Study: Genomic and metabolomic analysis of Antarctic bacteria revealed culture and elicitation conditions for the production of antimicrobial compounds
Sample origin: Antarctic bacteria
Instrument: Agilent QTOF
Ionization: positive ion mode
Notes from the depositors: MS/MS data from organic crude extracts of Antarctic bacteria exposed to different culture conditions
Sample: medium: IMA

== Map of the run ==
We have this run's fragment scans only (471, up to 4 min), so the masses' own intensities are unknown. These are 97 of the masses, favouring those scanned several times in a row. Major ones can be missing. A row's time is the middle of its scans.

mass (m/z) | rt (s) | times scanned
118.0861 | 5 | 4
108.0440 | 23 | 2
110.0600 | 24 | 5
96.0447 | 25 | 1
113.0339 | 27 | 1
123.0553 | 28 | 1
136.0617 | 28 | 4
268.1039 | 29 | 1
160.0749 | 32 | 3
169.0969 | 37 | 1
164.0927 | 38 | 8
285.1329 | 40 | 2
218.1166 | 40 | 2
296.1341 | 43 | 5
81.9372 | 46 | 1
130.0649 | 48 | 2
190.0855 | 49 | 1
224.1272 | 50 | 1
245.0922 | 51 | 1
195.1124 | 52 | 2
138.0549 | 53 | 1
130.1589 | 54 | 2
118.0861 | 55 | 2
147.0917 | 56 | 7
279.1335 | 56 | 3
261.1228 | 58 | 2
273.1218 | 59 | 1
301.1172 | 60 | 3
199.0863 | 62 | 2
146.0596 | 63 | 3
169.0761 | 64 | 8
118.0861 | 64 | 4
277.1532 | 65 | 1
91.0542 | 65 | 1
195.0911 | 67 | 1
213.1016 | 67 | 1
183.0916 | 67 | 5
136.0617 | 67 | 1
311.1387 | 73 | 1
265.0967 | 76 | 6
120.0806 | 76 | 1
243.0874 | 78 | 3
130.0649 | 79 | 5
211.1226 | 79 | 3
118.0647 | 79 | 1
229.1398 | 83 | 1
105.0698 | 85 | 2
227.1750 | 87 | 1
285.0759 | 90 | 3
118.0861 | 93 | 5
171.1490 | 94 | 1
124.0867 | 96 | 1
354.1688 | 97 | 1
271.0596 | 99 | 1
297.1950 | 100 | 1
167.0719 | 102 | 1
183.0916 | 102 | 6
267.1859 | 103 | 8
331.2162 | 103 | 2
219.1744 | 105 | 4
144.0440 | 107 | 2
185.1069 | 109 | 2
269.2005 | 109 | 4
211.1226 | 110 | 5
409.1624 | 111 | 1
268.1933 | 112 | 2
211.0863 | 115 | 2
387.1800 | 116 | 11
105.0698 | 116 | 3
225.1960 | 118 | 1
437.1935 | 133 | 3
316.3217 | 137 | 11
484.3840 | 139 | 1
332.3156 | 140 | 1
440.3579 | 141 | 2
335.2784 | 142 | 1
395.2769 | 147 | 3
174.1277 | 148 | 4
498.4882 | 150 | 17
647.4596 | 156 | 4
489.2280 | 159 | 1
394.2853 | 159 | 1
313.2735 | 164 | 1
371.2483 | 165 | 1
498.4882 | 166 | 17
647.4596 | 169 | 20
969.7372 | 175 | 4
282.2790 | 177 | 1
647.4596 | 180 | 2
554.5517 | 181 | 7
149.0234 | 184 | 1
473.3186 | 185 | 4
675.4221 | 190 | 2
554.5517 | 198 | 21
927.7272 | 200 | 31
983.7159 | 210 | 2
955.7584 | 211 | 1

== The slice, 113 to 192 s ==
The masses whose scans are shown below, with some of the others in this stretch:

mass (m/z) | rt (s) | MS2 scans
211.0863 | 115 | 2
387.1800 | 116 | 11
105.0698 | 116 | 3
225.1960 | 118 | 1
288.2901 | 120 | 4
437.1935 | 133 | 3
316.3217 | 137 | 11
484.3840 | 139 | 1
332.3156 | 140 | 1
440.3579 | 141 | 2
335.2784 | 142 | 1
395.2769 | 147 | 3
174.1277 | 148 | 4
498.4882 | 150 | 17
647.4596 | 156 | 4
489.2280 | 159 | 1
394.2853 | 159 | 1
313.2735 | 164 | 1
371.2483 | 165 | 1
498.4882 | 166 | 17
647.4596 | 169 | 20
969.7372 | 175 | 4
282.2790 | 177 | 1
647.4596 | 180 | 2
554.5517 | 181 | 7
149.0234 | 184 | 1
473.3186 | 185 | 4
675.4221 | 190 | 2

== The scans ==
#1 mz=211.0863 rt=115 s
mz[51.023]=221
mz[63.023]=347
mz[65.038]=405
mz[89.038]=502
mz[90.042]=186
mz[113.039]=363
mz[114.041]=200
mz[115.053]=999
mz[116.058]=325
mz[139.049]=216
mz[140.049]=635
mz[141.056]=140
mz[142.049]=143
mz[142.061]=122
Ion C13H11N2O+, likely [M+H]+ of C13H10N2O; structure open.
Peak formulas, by exact mass: 51.023 = C4H3+; 63.023 = C5H3+; 65.038 = C5H5+; 89.038 = C7H5+; 113.039 = C9H5+ (C4H6N2O lost); 115.053 = C9H7+ (C4H4N2O lost); 140.049 = C10H6N+ (C3H5NO lost)

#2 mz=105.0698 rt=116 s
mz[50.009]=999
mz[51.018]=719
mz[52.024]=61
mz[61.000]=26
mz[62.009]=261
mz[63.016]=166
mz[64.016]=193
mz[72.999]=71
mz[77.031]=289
Ion formula C8H9+; adduct and structure open. Much of the strong signal is not assigned to this ion.

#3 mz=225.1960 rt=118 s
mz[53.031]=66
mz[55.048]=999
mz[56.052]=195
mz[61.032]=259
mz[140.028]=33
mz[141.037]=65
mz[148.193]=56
Tentative composition C13H25N2O+. This scan alone may not settle the call. Much of the strong signal is not assigned to this ion.

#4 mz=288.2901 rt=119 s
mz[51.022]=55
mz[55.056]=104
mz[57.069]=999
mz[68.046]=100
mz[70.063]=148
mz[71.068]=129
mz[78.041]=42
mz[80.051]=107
Tentative composition C17H38NO2+.
Peak formulas, by exact mass: 51.022 = C4H3+; 57.069 = C4H9+; 70.063 = C4H8N+
Possible structures for C17H34O2 [M+NH4]+ (probability): Isopropyl myristate, CCCCCCCCCCCCCC(=O)OC(C)C, p=14%; 7-Methyloctyl octanoate, CCCCCCCC(=O)OCCCCCCC(C)C, p=6%; Nonyl octanoate, CCCCCCCCCOC(=O)CCCCCCC, p=5%; octyl 7-methyloctanoate, CCCCCCCCOC(=O)CCCCCC(C)C, p=5%; none of these, p=70%

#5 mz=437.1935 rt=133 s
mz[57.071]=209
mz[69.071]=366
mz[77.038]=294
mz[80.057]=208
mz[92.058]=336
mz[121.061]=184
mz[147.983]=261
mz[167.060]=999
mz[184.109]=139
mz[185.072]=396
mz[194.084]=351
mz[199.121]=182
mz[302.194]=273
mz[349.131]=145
Tentative composition C24H30NaO6+. This scan alone may not settle the call. Much of the strong signal is not assigned to this ion.

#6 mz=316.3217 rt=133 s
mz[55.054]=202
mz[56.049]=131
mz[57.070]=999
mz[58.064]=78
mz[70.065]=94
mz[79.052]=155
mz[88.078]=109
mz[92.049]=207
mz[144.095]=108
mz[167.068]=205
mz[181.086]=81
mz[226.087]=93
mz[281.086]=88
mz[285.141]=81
[M+H]+ of C19H41NO2; a weak lead is 2-[2-hydroxyethyl(pentadecyl)amino]ethanol, CCCCCCCCCCCCCCCN(CCO)CCO or something close to it. This scan alone may not settle the call.
Peak formulas, by exact mass: 55.054 = C4H7+; 56.049 = C3H6N+; 57.070 = C4H9+; 58.064 = C3H8N+; 70.065 = C4H8N+

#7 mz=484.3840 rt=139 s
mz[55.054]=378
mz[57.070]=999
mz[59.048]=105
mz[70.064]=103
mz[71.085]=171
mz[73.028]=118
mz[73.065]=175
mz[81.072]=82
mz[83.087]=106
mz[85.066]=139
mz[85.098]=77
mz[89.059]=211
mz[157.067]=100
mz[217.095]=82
[M+NH4]+ of C24H50O8; a weak lead is CCCCCCCCCCOCCOCCOCCOCCOCCOCCOCCO or something close to it. Likely class: Organooxygen compounds. This scan alone may not settle the call.
Peak formulas, by exact mass: 55.054 = C4H7+; 57.070 = C4H9+; 59.048 = C3H7O+; 71.085 = C5H11+; 73.028 = C3H5O2+; 73.065 = C4H9O+; 83.087 = C6H11+; 85.066 = C5H9O+; 89.059 = C4H9O2+

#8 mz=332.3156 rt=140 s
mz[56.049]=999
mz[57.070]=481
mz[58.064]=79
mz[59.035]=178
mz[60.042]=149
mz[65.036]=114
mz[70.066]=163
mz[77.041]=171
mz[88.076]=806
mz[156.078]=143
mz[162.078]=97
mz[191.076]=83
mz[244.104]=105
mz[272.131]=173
Tentative composition C19H42NO3+.
Peak formulas, by exact mass: 56.049 = C3H6N+; 57.070 = C4H9+; 58.064 = C3H8N+; 70.066 = C4H8N+; 88.076 = C4H10NO+

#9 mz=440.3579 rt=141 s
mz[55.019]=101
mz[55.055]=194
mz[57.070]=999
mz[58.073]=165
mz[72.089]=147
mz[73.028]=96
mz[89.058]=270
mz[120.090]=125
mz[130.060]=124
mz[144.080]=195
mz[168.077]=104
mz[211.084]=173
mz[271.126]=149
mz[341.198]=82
[M+NH4]+ of C22H46O7; a weak lead is CCCCCCCCCCOCCOCCOCCOCCOCCOCCO or something close to it. This scan alone may not settle the call.
Peak formulas, by exact mass: 55.055 = C4H7+; 57.070 = C4H9+; 73.028 = C3H5O2+; 89.058 = C4H9O2+

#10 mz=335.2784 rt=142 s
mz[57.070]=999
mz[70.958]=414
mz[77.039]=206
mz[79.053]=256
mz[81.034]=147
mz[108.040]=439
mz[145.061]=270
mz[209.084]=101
Ion C18H39O5+, likely [M+H]+ of C18H38O5; structure open. Likely class: Organooxygen compounds. This scan alone may not settle the call.
Peak formulas, by exact mass: 57.070 = C4H9+; 77.039 = C6H5+; 79.053 = C6H7+; 81.034 = C5H5O+
Possible structures for C18H38O5 [M+H]+ (probability): 2-[2-[2-(2-decoxyethoxy)ethoxy]ethoxy]ethanol, CCCCCCCCCCOCCOCCOCCOCCO, p=42%; 2-[2-[2-[2-(3-methylnonoxy)ethoxy]ethoxy]ethoxy]ethanol, CCCCCCC(C)CCOCCOCCOCCOCCO, p=5%; none of these, p=53%

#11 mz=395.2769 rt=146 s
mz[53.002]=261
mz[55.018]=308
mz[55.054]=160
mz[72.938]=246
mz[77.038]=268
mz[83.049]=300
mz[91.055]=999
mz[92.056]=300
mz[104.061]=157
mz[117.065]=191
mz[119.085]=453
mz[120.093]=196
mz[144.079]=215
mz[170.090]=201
Ion C23H39O5+, likely [M+H]+ of C23H38O5; structure open. This scan alone may not settle the call.
Peak formulas, by exact mass: 53.002 = C3HO+; 55.018 = C3H3O+; 55.054 = C4H7+; 77.038 = C6H5+; 83.049 = C5H7O+; 91.055 = C7H7+; 119.085 = C9H11+
Possible structures for C23H38O5 [M+H]+ (probability): Gemeprost, CCCCC(C)(C)C(O)C=CC1C(O)CC(=O)C1CCCCC=CC(=O)OC, p=18%; none of these, p=82%

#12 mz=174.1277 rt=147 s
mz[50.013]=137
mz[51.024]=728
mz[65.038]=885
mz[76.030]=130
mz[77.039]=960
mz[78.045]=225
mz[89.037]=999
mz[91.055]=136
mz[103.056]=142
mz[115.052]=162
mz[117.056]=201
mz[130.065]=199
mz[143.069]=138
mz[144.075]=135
Tentatively 2,2,4-Trimethyl-1,2-dihydroquinoline, CC1=CC(C)(C)Nc2ccccc21 (C12H15N, [M+H]+).
Peak formulas, by exact mass: 51.024 = C4H3+; 65.038 = C5H5+; 77.039 = C6H5+ (C6H11N lost); 89.037 = C7H5+ (C5H11N lost); 91.055 = C7H7+ (C5H9N lost); 130.065 = C9H8N+ (C3H8 lost)
Possible structures for C12H15N [M+H]+ (probability): 2,2,4-Trimethyl-1,2-dihydroquinoline, CC1=CC(C)(C)Nc2ccccc21, p=55%; none of these, p=45%

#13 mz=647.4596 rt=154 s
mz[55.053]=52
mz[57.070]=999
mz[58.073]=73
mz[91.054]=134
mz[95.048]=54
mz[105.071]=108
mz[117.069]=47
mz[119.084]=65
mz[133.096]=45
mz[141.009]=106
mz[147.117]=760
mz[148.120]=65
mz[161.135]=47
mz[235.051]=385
Tentatively Irgafos 168, CC(C)(C)c1ccc(OP(Oc2ccc(C(C)(C)C)cc2C(C)(C)C)Oc2ccc(C(C)(C)C)cc2C(C)(C)C)c(C(C)(C)C)c1 (C42H63O3P, [M+H]+). Likely class: Benzene and substituted derivatives.
Peak formulas, by exact mass: 55.053 = C4H7+; 57.070 = C4H9+; 91.054 = C7H7+; 105.071 = C8H9+; 117.069 = C9H9+; 119.084 = C9H11+; 147.117 = C11H15+
Possible structures for C42H63O3P [M+H]+ (probability): Irgafos 168, CC(C)(C)c1ccc(OP(Oc2ccc(C(C)(C)C)cc2C(C)(C)C)Oc2ccc(C(C)(C)C)cc2C(C)(C)C)c(C(C)(C)C)c1, p=53%; none of these, p=47%

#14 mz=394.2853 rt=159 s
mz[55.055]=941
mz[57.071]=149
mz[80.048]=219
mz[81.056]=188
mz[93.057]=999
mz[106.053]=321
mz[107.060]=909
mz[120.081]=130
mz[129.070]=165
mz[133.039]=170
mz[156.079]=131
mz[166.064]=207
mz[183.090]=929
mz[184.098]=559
Low-mass fragments fit 129.070 C10H9+, 120.081 C8H10N+, 57.071 C4H9+, 55.055 C4H7+.

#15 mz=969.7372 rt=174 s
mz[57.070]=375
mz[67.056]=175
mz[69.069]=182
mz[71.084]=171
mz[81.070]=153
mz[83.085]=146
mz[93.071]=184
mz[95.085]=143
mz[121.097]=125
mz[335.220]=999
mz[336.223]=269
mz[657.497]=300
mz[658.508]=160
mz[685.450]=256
Tentative composition C57H102NaO10+.
Peak formulas, by exact mass: 57.070 = C4H9+; 67.056 = C5H7+; 69.069 = C5H9+; 71.084 = C5H11+; 81.070 = C6H9+; 83.085 = C6H11+; 93.071 = C7H9+; 95.085 = C7H11+; 657.497 = C37H69O9+

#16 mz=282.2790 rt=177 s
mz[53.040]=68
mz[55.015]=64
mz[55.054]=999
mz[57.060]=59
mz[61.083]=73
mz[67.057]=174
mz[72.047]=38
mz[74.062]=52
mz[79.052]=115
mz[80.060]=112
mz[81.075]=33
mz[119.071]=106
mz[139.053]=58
Ion formula C18H36NO+; adduct and structure open. This scan alone may not settle the call.
Peak formulas, by exact mass: 53.040 = C4H5+; 55.054 = C4H7+; 79.052 = C6H7+

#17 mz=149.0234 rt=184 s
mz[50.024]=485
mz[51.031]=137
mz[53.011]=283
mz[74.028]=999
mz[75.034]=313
Tentative composition C8H5O3+. Much of the strong signal is not assigned to this ion.

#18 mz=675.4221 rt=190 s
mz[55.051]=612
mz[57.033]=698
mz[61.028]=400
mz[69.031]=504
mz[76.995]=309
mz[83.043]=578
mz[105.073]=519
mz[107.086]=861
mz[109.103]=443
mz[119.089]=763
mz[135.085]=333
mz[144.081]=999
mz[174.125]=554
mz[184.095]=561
Low-mass fragments fit 144.081 C10H10N+, 107.086 C8H11+, 61.028 C2H5O2+, 57.033 C3H5O+.

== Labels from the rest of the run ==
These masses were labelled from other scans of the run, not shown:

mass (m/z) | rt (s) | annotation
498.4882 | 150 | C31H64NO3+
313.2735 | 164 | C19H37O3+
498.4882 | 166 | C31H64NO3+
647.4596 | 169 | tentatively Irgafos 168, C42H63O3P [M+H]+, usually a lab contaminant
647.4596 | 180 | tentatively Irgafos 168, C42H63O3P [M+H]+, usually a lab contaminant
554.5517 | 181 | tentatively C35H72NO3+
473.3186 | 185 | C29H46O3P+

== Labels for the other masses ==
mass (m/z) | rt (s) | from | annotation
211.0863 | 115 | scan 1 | probably C13H10N2O [M+H]+
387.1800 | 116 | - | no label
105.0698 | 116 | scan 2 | probably C8H9+ (the spectrum may be mixed)
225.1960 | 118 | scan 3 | tentatively C13H25N2O+ (the spectrum may be mixed)
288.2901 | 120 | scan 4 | tentatively C17H38NO2+
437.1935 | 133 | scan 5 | tentatively C24H30NaO6+ (the spectrum may be mixed)
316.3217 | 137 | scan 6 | tentatively 2-[2-hydroxyethyl(pentadecyl)amino]ethanol or an isomer, C19H41NO2 [M+H]+, usually a lab contaminant
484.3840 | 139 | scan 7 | tentatively CCCCCCCCCCOCCOCCOCCOCCOCCOCCOCCO or an isomer, C24H50O8 [M+NH4]+, usually a lab contaminant
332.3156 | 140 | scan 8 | tentatively C19H42NO3+
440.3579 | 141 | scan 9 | tentatively CCCCCCCCCCOCCOCCOCCOCCOCCOCCO or an isomer, C22H46O7 [M+NH4]+, usually a lab contaminant
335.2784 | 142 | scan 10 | probably C18H38O5 [M+H]+
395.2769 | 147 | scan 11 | probably C23H38O5 [M+H]+
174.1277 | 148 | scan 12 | tentatively 2,2,4-Trimethyl-1,2-dihydroquinoline, C12H15N [M+H]+, usually a lab contaminant
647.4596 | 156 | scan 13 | tentatively Irgafos 168, C42H63O3P [M+H]+, usually a lab contaminant
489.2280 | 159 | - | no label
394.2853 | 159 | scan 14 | no label
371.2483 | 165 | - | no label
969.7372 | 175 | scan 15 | tentatively C57H102NaO10+
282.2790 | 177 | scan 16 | probably C18H36NO+
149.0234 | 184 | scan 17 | tentatively C8H5O3+ (the spectrum may be mixed)
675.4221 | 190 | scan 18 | no label